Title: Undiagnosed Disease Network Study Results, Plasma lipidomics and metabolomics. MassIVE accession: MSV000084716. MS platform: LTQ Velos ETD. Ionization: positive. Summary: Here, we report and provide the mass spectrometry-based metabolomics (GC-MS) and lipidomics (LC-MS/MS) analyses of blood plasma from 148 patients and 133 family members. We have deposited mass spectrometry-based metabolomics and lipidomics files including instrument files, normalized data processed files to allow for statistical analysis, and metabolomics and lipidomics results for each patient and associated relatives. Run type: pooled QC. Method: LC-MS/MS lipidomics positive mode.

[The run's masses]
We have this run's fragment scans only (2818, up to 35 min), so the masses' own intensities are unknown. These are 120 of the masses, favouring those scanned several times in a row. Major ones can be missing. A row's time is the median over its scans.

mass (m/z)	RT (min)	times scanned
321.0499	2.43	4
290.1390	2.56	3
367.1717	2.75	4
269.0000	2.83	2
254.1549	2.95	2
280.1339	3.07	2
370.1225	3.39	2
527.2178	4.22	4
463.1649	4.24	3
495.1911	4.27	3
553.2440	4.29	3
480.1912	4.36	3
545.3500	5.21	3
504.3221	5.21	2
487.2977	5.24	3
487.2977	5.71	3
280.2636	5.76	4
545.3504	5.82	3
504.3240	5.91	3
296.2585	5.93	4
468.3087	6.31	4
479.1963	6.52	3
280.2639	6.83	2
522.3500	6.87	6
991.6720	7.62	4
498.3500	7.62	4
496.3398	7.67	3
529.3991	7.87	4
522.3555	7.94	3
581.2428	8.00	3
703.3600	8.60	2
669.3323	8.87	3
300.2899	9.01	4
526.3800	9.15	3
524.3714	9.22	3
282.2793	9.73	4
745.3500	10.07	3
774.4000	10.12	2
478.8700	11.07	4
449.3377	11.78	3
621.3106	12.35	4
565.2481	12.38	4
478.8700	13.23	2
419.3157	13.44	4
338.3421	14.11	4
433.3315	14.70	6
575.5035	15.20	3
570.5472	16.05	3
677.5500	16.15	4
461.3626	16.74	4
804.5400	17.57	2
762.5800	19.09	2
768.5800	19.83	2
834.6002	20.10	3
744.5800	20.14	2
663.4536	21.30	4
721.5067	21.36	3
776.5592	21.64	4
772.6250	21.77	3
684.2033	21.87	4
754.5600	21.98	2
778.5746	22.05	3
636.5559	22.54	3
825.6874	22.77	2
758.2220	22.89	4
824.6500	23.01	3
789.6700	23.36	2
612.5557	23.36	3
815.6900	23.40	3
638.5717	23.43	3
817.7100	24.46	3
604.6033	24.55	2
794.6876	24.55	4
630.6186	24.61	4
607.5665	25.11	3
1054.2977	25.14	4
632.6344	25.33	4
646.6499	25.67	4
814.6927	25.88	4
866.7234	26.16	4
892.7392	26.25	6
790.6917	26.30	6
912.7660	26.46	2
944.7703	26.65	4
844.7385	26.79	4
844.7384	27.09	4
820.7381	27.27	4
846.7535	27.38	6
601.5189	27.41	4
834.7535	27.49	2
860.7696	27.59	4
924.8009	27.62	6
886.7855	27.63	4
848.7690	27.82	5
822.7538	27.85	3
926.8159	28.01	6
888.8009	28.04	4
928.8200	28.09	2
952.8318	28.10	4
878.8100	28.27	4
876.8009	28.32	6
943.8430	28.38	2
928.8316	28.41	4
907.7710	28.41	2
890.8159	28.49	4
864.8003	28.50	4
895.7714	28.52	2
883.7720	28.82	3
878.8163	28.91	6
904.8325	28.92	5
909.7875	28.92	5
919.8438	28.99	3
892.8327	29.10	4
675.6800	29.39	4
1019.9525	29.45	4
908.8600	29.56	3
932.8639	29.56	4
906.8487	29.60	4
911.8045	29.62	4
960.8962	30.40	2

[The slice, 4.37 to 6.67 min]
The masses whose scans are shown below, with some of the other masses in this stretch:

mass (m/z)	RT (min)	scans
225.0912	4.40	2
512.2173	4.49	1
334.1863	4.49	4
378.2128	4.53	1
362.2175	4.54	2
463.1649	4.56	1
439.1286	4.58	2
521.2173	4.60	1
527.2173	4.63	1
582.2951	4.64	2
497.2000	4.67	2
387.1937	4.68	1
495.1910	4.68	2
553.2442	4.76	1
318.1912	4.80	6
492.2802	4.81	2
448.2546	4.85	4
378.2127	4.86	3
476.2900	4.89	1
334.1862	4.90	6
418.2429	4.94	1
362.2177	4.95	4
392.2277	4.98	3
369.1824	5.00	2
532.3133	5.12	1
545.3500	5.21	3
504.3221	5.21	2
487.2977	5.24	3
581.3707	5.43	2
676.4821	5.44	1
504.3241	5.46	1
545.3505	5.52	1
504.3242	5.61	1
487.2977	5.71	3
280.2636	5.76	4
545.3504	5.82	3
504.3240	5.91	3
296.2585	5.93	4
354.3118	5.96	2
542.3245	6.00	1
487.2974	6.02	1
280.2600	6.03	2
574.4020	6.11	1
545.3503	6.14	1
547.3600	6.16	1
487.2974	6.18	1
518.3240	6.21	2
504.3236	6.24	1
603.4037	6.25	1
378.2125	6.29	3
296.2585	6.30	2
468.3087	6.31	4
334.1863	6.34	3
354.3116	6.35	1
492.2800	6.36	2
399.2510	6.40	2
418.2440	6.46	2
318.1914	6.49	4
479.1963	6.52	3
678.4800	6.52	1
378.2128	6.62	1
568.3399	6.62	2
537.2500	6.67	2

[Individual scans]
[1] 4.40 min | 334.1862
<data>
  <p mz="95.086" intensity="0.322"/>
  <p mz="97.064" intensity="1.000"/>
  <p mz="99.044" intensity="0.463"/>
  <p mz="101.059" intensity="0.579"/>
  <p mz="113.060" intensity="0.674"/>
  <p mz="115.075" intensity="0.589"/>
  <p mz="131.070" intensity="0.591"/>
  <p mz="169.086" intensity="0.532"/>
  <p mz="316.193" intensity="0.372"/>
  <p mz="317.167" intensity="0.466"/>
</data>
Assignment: Ion C15H28NO7+, likely [M+NH4]+ of C15H24O7; structure open. This scan alone may not settle the call. (p = 0.74).
Peak assignments: m/z 169.086 C9H13O3+ | m/z 131.070 C6H11O3+ | m/z 115.075 C6H11O2+ | m/z 113.060 C6H9O2+ | m/z 101.059 C5H9O2+ | m/z 99.044 C5H7O2+ | m/z 97.064 C6H9O+ | m/z 95.086 C7H11+

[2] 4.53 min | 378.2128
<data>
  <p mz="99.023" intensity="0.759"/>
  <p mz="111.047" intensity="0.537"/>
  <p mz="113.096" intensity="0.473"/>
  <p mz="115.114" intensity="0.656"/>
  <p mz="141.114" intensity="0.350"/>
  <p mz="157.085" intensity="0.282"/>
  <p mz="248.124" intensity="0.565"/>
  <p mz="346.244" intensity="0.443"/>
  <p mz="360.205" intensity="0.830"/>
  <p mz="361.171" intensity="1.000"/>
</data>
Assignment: Best ion formula, uncertain: C17H32NO8+. This scan alone may not settle the call.

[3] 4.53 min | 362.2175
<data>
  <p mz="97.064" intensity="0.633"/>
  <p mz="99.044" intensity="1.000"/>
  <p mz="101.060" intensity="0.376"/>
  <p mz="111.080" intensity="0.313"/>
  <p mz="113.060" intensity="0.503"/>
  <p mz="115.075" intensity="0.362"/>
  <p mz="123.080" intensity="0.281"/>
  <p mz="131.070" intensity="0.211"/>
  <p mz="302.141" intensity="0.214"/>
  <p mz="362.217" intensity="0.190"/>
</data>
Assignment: Ion C17H32NO7+, likely [M+NH4]+ of C17H28O7; structure open. (p = 0.78).
Peak assignments: m/z 362.217 precursor | m/z 131.070 C6H11O3+ | m/z 123.080 C8H11O+ | m/z 115.075 C6H11O2+ | m/z 113.060 C6H9O2+ | m/z 111.080 C7H11O+ | m/z 101.060 C5H9O2+ | m/z 99.044 C5H7O2+ | m/z 97.064 C6H9O+

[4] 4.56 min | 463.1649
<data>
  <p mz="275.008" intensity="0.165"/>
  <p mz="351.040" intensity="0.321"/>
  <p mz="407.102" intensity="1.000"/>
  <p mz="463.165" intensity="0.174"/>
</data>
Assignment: Losses from the precursor: C4H8 to 407.102. Tentative formulas, best first: C20H33O8P2+ 0.38.

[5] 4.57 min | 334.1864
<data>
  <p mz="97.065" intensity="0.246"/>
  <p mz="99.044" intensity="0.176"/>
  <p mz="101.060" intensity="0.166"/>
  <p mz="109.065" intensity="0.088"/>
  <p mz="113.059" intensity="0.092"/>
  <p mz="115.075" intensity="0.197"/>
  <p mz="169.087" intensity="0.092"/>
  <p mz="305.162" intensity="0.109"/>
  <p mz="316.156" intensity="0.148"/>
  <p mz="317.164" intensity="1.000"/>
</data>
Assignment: Composition C15H28NO7+; not identified further. This scan alone may not settle the call.

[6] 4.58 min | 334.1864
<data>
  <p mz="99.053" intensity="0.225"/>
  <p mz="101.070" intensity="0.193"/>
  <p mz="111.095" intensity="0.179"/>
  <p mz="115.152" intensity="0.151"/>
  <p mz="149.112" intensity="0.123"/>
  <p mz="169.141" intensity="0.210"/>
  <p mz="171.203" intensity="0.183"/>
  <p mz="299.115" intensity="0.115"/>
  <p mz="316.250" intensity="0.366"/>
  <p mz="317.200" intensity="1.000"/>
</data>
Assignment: Composition C15H28NO7+; not identified further. This scan alone may not settle the call.

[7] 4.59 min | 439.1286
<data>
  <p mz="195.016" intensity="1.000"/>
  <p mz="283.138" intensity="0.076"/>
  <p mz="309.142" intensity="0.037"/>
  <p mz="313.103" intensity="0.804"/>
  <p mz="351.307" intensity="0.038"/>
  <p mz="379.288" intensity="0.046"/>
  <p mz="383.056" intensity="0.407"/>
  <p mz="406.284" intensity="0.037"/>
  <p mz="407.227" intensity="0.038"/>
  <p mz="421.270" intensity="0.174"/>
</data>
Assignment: Tentative formulas, best first: C18H23N4O7S+ 0.10.

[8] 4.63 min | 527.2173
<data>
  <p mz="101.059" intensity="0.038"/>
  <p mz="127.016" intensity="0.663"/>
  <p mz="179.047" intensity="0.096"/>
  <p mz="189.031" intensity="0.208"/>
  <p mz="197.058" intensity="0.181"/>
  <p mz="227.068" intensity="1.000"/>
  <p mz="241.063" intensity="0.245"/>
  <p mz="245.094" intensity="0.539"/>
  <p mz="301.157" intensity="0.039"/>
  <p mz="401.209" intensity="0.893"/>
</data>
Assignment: Ion C22H41O10P2+, likely [M+H]+ of C22H40O10P2; structure open. (p = 0.81).
Chance of each structure for C22H40O10P2 [M+H]+: 0.14 COP(=O)(OC)OCC(CO)(CO)COP(=O)(OC)Oc1ccc(C(C)(C)C)cc1C(C)(C)C (in silico) | 0.86 other
Peak assignments: m/z 401.209 C20H34O6P+ | m/z 245.094 C11H18O4P+ | m/z 241.063 C11H14O4P+ | m/z 227.068 C7H16O6P+ | m/z 197.058 C6H14O5P+ | m/z 189.031 C7H10O4P+ | m/z 179.047 C6H12O4P+ | m/z 127.016 C2H8O4P+

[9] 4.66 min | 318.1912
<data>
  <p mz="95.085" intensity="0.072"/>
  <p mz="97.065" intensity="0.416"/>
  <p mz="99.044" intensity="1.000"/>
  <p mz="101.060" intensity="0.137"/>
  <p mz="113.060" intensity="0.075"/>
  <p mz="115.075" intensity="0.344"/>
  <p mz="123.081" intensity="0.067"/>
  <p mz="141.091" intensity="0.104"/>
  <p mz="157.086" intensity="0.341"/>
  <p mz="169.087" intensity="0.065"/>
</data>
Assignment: Ion C15H28NO6+, likely [M+NH4]+ of C15H24O6; structure open. (p = 0.88).
Chance of each structure for C15H24O6 [M+NH4]+: 0.11 CC=COC1C(C2COC(C)(C)O2)OC2OC(C)(C)OC21 | 0.89 other
Peak assignments: m/z 169.087 C9H13O3+ | m/z 157.086 C8H13O3+ | m/z 141.091 C8H13O2+ | m/z 123.081 C8H11O+ | m/z 115.075 C6H11O2+ | m/z 113.060 C6H9O2+ | m/z 101.060 C5H9O2+ | m/z 99.044 C5H7O2+ | m/z 97.065 C6H9O+ | m/z 95.085 C7H11+

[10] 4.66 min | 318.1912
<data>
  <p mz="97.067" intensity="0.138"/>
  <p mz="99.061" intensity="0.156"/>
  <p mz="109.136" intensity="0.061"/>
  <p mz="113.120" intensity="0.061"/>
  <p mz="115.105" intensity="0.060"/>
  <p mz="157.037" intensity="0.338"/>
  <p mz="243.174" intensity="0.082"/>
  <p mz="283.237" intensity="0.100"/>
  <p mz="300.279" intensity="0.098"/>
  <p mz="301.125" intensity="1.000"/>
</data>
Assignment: Composition C15H28NO6+; not identified further. This scan alone may not settle the call.

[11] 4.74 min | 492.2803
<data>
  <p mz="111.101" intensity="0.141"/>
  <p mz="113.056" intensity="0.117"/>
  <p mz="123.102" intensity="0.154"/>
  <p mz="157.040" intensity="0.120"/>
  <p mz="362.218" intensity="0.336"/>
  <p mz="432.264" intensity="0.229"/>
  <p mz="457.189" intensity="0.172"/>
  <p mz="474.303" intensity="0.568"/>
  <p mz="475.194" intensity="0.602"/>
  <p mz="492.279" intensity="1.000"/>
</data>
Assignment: Composition C23H42NO10+; not identified further. This scan alone may not settle the call.

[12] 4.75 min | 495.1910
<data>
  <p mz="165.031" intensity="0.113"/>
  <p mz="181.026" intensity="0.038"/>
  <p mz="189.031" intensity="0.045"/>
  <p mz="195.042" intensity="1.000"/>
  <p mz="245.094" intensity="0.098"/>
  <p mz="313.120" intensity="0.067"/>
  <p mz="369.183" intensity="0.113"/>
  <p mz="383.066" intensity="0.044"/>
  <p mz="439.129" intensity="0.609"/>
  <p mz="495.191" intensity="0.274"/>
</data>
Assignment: Losses from the precursor: C4H8 to 439.129. Tentative formulas, best first: C21H37O9P2+ 0.70. The first would be C21H36O9P2 as [M+H]+. If C21H37O9P2+: peaks explained: 439.129 C17H29O9P2+, 383.066 C13H21O9P2+, 369.183 C19H30O5P+, 313.120 C15H22O5P+, 245.094 C11H18O4P+, 195.042 C6H12O5P+, 189.031 C7H10O4P+, 165.031 C5H10O4P+.

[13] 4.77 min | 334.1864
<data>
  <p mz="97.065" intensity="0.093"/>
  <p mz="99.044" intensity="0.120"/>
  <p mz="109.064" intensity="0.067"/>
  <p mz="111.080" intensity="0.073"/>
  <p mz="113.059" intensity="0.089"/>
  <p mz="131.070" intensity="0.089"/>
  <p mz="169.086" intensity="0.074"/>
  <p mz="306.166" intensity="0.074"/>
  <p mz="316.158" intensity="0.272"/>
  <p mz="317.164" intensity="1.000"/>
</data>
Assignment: Composition C15H28NO7+; not identified further. This scan alone may not settle the call.

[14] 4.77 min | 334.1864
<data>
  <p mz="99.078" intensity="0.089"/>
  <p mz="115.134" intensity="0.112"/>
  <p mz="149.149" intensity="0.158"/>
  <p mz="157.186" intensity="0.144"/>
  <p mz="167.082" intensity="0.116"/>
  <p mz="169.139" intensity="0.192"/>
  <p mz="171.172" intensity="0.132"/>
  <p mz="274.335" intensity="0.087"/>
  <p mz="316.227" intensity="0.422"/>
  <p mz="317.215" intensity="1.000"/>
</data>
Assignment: Composition C15H28NO7+; not identified further. This scan alone may not settle the call.

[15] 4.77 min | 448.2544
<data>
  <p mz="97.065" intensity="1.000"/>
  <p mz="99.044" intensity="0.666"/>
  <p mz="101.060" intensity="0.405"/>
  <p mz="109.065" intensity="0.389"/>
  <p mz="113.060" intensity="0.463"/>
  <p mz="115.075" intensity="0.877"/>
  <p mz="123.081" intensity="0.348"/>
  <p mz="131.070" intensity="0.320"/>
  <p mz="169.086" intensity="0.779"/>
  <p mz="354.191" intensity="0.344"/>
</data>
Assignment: Best ion formula, uncertain: C21H38NO9+. (p = 0.59).
Peak assignments: m/z 354.191 C18H28NO6+ | m/z 169.086 C9H13O3+ | m/z 131.070 C6H11O3+ | m/z 123.081 C8H11O+ | m/z 115.075 C6H11O2+ | m/z 113.060 C6H9O2+ | m/z 109.065 C7H9O+ | m/z 101.060 C5H9O2+ | m/z 99.044 C5H7O2+ | m/z 97.065 C6H9O+

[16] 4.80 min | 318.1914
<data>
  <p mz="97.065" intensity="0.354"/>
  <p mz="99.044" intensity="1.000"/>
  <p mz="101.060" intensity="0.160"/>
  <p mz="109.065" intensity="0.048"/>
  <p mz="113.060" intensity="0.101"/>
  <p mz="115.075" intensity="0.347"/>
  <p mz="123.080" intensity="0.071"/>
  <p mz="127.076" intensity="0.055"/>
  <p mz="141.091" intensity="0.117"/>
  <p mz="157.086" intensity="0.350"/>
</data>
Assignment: Ion C15H28NO6+, likely [M+NH4]+ of C15H24O6; structure open. (p = 0.87).
Chance of each structure for C15H24O6 [M+NH4]+: 0.11 CC=COC1C(C2COC(C)(C)O2)OC2OC(C)(C)OC21 | 0.89 other
Peak assignments: m/z 157.086 C8H13O3+ | m/z 141.091 C8H13O2+ | m/z 127.076 C7H11O2+ | m/z 123.080 C8H11O+ | m/z 115.075 C6H11O2+ | m/z 113.060 C6H9O2+ | m/z 109.065 C7H9O+ | m/z 101.060 C5H9O2+ | m/z 99.044 C5H7O2+ | m/z 97.065 C6H9O+

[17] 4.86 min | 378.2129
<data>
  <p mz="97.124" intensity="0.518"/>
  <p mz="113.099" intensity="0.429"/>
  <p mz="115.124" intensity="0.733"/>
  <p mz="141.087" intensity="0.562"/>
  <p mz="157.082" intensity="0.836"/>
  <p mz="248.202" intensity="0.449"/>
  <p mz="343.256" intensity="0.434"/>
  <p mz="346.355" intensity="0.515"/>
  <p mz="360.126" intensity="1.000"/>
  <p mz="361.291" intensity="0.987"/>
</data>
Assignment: Best ion formula, uncertain: C17H32NO8+. This scan alone may not settle the call. Much of the strong signal is not assigned to this ion.

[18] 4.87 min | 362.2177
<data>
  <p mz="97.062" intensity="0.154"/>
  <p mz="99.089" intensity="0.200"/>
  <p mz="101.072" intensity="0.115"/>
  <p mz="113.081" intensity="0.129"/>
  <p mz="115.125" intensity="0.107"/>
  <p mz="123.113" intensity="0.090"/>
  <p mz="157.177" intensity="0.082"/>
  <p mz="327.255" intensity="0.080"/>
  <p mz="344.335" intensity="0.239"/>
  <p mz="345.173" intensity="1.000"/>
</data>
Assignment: Composition C17H32NO7+; not identified further. This scan alone may not settle the call. Much of the strong signal is not assigned to this ion.

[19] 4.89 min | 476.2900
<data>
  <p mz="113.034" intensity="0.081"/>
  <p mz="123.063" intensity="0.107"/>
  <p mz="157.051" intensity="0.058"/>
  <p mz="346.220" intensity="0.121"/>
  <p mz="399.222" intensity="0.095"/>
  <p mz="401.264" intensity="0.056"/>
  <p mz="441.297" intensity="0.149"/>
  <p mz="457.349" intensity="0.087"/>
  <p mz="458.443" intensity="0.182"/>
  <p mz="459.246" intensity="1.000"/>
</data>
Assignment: Best ion formula, uncertain: C29H38N3O3+. This scan alone may not settle the call. Much of the strong signal is not assigned to this ion.

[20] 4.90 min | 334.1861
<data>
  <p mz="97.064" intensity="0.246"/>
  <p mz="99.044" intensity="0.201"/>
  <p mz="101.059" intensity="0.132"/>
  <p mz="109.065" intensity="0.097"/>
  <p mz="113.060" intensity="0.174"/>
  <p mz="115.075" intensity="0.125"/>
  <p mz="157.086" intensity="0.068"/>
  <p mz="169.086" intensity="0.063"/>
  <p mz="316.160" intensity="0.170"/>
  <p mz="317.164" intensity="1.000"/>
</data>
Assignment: Composition C15H28NO7+; not identified further. This scan alone may not settle the call.

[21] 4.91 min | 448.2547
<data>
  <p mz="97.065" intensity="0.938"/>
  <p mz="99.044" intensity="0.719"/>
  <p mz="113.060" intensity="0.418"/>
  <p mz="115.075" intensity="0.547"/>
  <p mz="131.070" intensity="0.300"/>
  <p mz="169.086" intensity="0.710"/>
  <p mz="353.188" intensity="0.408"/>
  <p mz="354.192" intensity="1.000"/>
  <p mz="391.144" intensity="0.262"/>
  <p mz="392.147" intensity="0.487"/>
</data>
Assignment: Tentative formulas, best first: C21H38NO9+ 0.62. The first would be C21H34O9 as [M+NH4]+. If C21H38NO9+: fragment formulas: 354.192 C18H28NO6+, 169.086 C9H13O3+, 131.070 C6H11O3+, 115.075 C6H11O2+, 113.060 C6H9O2+, 99.044 C5H7O2+, 97.065 C6H9O+.

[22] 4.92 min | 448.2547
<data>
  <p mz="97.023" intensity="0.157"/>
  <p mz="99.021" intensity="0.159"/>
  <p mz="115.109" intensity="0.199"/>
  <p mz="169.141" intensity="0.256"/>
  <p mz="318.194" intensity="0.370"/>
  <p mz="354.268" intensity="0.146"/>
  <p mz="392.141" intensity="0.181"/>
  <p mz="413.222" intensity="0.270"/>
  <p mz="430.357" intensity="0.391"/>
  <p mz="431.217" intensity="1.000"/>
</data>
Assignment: Unassigned.

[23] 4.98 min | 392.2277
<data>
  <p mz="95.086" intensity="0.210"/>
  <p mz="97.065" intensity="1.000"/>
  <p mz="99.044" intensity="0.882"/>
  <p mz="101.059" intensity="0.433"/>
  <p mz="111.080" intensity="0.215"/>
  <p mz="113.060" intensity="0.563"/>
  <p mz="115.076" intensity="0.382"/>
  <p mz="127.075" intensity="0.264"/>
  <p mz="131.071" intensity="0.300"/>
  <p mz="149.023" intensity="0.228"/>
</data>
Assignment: Best ion formula, uncertain: C18H34NO8+. (p = 0.64).
Peak assignments: m/z 149.023 C8H5O3+ | m/z 131.071 C6H11O3+ | m/z 127.075 C7H11O2+ | m/z 115.076 C6H11O2+ | m/z 113.060 C6H9O2+ | m/z 111.080 C7H11O+ | m/z 101.059 C5H9O2+ | m/z 99.044 C5H7O2+ | m/z 97.065 C6H9O+ | m/z 95.086 C7H11+

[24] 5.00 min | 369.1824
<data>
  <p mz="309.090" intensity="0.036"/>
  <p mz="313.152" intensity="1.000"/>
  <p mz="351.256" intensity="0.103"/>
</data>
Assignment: Best ion formula, uncertain: C21H25N2O4+. This scan alone may not settle the call.

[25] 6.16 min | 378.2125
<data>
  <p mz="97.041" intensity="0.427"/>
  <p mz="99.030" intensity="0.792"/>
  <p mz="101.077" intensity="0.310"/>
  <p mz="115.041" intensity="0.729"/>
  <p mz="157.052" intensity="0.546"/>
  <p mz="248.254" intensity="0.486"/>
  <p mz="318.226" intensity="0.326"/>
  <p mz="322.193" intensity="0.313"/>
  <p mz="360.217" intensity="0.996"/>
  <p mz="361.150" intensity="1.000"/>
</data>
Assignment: Not annotated.

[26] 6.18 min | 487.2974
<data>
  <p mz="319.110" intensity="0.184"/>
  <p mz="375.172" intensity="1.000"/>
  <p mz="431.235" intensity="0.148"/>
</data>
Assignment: [M+H]+ of C29H43O4P; best candidate, uncertain: CC(C)(C)c1cc2c(c(C(C)(C)C)c1)OP(=O)(O)Oc1c(cc(C(C)(C)C)cc1C(C)(C)C)C2. (p = 0.53).
Chance of each structure for C29H43O4P [M+H]+: 0.53 CC(C)(C)c1cc2c(c(C(C)(C)C)c1)OP(=O)(O)Oc1c(cc(C(C)(C)C)cc1C(C)(C)C)C2 | 0.04 CC(C)(C)c1ccc2c(C(C)(C)C)c1Cc1c(C(C)(C)C)ccc(c1C(C)(C)C)OP(=O)(O)O2 | 0.04 COP1(=O)Oc2c(cc(C(C)(C)C)cc2C(C)(C)C)-c2cc(C(C)(C)C)cc(C(C)(C)C)c2O1 | 0.04 CC(C)(C)c1cc2c(c(C(C)(C)C)c1)Cc1c(cc(C(C)(C)C)cc1C(C)(C)C)OP(=O)(O)O2 | 0.35 other
Peak assignments: m/z 431.235 C25H36O4P+ (loss of C4H8) | m/z 375.172 C21H28O4P+ | m/z 319.110 C17H20O4P+

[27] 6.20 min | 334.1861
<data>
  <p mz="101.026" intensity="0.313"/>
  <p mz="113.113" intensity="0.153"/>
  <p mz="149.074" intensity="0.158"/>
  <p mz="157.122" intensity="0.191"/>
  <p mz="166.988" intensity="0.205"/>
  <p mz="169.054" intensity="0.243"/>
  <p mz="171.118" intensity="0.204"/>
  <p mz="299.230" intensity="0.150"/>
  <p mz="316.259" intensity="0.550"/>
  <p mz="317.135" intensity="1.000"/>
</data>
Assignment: Composition C15H28NO7+; not identified further. This scan alone may not settle the call.

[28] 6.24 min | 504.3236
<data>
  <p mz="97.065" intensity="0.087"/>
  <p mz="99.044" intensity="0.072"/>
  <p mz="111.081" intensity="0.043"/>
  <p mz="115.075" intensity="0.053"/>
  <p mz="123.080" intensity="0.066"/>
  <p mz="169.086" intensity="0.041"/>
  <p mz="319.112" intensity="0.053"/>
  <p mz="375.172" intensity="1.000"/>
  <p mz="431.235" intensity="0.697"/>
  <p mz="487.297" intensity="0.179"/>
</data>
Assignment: Comes out with scan 26, and the two masses fit one molecule, C29H43O4P, as [M+H]+ there and [M+NH4]+ here. The ion is then C29H47NO4P+.
Chance of each structure for C29H43O4P [M+NH4]+: 0.47 CC(C)(C)c1cc2c(c(C(C)(C)C)c1)OP(=O)(O)Oc1c(cc(C(C)(C)C)cc1C(C)(C)C)C2 | 0.53 other
Peak assignments: m/z 487.297 C29H44O4P+ (loss of NH3) | m/z 431.235 C25H36O4P+ (loss of C4H11N) | m/z 375.172 C21H28O4P+ | m/z 123.080 C8H11O+ | m/z 111.081 C7H11O+ | m/z 97.065 C6H9O+

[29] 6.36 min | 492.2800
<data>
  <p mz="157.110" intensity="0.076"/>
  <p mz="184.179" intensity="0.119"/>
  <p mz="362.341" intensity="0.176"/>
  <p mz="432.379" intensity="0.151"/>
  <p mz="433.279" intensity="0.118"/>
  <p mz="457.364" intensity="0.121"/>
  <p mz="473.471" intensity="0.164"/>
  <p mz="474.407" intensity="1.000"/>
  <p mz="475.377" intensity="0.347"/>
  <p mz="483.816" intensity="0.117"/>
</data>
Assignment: Composition C23H42NO10+; not identified further. This scan alone may not settle the call.

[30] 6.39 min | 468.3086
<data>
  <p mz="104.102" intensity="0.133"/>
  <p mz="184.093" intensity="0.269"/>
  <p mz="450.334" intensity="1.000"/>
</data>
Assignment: Composition C22H47NO7P+; not identified further. This scan alone may not settle the call. Much of the strong signal is not assigned to this ion.

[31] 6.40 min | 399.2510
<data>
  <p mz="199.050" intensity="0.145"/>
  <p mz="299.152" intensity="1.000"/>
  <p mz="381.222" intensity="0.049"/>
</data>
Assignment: Composition C18H40O7P+; not identified further. This scan alone may not settle the call. Much of the strong signal is not assigned to this ion.

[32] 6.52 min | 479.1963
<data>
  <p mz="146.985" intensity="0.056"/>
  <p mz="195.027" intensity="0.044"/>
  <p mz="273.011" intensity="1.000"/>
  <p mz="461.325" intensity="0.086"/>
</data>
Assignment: Best ion formula, uncertain: C21H37O8P2+. This scan alone may not settle the call. Much of the strong signal is not assigned to this ion.

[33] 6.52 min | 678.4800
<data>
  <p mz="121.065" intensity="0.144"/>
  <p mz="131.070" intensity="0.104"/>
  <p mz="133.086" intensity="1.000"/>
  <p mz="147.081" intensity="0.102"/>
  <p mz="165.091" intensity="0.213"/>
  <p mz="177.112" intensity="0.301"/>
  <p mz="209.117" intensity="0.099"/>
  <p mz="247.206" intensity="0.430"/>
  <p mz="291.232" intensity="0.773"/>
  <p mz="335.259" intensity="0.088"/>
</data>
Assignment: Tentatively CCCCCCCCCc1ccc(OCCOCCOCCOCCOCCOCCOCCOCCOCCOCCO)cc1 or a related isomer (C35H64O11, [M+NH4]+). (p = 0.53). Class: Phenol ethers.
Chance of each structure for C35H64O11 [M+NH4]+: 0.34 CCCCCCCCCc1ccc(OCCOCCOCCOCCOCCOCCOCCOCCOCCOCCO)cc1 | 0.06 CC(C)CC(C)CC(C)c1ccc(OCCOCCOCCOCCOCCOCCOCCOCCOCCOCCO)cc1 | 0.06 CCC(C)CCC(CC)c1ccc(OCCOCCOCCOCCOCCOCCOCCOCCOCCOCCO)cc1 | 0.04 CCCCCCC(C)(C)c1ccc(OCCOCCOCCOCCOCCOCCOCCOCCOCCOCCO)cc1 | 0.03 CC(C)CCCCCCc1ccc(OCCOCCOCCOCCOCCOCCOCCOCCOCCOCCO)cc1 | 0.47 other
Peak assignments: m/z 335.259 C21H35O3+ | m/z 291.232 C19H31O2+ | m/z 247.206 C17H27O+ | m/z 209.117 C12H17O3+ | m/z 177.112 C8H17O4+ | m/z 165.091 C10H13O2+ | m/z 147.081 C10H11O+ | m/z 133.086 C6H13O3+ | m/z 131.070 C6H11O3+ | m/z 121.065 C8H9O+

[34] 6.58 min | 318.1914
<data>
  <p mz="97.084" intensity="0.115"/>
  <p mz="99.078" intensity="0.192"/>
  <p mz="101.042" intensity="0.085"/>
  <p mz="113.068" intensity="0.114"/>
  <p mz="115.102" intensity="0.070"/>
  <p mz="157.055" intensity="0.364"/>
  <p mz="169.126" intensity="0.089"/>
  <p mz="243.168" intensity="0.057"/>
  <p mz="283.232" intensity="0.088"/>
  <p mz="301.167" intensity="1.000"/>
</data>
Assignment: Composition C15H28NO6+; not identified further. This scan alone may not settle the call.

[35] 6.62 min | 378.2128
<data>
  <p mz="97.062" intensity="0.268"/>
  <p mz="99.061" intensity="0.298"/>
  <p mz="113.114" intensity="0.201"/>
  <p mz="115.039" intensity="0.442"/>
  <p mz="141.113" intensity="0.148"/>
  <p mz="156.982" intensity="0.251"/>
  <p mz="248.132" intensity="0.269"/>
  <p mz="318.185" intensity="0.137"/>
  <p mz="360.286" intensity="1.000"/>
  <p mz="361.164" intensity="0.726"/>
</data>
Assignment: Small ions: 141.113 C6H13N4+, 115.039 C5H7O3+.

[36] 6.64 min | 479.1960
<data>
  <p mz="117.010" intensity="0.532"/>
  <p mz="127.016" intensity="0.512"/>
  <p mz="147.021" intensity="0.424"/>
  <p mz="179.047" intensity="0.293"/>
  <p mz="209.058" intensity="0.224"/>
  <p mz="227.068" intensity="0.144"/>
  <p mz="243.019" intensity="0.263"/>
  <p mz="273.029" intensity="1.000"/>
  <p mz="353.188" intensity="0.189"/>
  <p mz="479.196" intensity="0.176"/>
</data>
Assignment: Ion C21H37O8P2+, likely [M+H]+ of C21H36O8P2; structure open. (p = 0.81).
Chance of each structure for C21H36O8P2 [M+H]+: 0.13 COP(=O)(OC)OCC1(CO)COP(Oc2ccc(C(C)(C)C)cc2C(C)(C)C)OC1 (in silico) | 0.87 other
Peak assignments: m/z 479.196 precursor | m/z 353.188 C19H30O4P+ | m/z 273.029 C7H15O7P2+ | m/z 243.019 C6H13O6P2+ | m/z 209.058 C7H14O5P+ | m/z 179.047 C6H12O4P+ | m/z 147.021 C5H8O3P+ | m/z 127.016 C2H8O4P+

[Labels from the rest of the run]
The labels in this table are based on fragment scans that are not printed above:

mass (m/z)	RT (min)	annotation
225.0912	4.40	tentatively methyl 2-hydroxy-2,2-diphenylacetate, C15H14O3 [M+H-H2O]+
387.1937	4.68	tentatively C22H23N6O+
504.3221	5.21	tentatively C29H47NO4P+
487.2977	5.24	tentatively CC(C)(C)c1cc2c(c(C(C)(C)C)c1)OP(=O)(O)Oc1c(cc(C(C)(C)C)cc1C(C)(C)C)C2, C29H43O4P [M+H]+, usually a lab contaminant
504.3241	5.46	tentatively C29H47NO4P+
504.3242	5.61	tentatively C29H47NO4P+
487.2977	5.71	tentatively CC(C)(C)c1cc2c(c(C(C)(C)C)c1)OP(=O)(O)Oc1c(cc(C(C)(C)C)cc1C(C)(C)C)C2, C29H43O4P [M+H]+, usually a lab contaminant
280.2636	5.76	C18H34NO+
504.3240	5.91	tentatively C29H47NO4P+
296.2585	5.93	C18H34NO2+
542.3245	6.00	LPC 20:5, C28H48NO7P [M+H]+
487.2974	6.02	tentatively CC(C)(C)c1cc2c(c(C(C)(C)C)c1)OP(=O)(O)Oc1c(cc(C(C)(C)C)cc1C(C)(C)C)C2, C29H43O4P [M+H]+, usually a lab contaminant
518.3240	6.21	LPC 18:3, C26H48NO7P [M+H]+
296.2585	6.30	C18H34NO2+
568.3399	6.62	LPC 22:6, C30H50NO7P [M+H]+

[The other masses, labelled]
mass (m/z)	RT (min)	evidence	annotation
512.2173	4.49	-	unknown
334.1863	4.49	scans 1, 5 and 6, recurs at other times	probably C15H24O7 [M+NH4]+ (perhaps background, or a peak's tail)
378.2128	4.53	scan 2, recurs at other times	tentatively C17H32NO8+ (perhaps background, or a peak's tail)
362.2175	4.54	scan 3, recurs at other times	probably C17H28O7 [M+NH4]+ (perhaps background, or a peak's tail)
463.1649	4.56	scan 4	unknown
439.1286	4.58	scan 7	unknown
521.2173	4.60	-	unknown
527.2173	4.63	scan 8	probably C22H40O10P2 [M+H]+
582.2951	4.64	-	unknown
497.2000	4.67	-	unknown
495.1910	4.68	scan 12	unknown
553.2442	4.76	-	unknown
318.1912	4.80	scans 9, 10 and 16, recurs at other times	probably C15H24O6 [M+NH4]+ (perhaps background, or a peak's tail)
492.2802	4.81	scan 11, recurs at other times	probably C23H42NO10+ (perhaps background, or a peak's tail)
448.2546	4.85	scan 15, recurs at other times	tentatively C21H38NO9+ (perhaps background, or a peak's tail)
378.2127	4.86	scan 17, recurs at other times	tentatively C17H32NO8+ (the spectrum may be mixed) (perhaps background, or a peak's tail)
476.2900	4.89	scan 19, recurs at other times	tentatively C29H38N3O3+ (the spectrum may be mixed) (perhaps background, or a peak's tail)
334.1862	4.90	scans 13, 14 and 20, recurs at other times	probably C15H28NO7+ (perhaps background, or a peak's tail)
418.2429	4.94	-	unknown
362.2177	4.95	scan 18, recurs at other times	probably C17H32NO7+ (the spectrum may be mixed) (perhaps background, or a peak's tail)
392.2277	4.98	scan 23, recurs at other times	tentatively C18H34NO8+ (perhaps background, or a peak's tail)
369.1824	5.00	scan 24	tentatively C21H25N2O4+
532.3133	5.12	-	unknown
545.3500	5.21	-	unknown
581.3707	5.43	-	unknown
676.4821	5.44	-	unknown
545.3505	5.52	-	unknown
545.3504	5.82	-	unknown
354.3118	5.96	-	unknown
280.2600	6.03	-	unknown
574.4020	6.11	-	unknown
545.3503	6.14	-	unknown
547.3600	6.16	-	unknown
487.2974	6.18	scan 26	tentatively CC(C)(C)c1cc2c(c(C(C)(C)C)c1)OP(=O)(O)Oc1c(cc(C(C)(C)C)cc1C(C)(C)C)C2, C29H43O4P [M+H]+, usually a lab contaminant
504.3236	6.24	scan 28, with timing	probably [M+NH4]+ of the molecule that gives 487.2974 (C29H43O4P), usually a lab contaminant
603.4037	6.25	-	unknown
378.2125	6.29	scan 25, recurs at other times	unknown (perhaps background, or a peak's tail)
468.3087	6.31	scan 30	probably C22H47NO7P+ (the spectrum may be mixed)
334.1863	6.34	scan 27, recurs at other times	probably C15H28NO7+ (perhaps background, or a peak's tail)
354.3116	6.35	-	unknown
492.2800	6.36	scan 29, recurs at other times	probably C23H42NO10+ (perhaps background, or a peak's tail)
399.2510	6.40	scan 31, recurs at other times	probably C18H40O7P+ (the spectrum may be mixed) (perhaps background, or a peak's tail)
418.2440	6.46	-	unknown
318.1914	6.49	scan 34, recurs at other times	probably C15H28NO6+ (perhaps background, or a peak's tail)
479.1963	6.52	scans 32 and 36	probably C21H36O8P2 [M+H]+
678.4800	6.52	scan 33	tentatively CCCCCCCCCc1ccc(OCCOCCOCCOCCOCCOCCOCCOCCOCCOCCO)cc1 or an isomer, C35H64O11 [M+NH4]+, usually a lab contaminant
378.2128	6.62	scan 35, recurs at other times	unknown (perhaps background, or a peak's tail)
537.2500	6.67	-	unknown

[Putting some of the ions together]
- At 6.18 min, 2 masses probably come from one molecule, tentatively CC(C)(C)c1cc2c(c(C(C)(C)C)c1)OP(=O)(O)Oc1c(cc(C(C)(C)C)cc1C(C)(C)C)C2 (C29H43O4P), usually a lab contaminant: 487.2974 [M+H]+ and 504.3236 [M+NH4]+.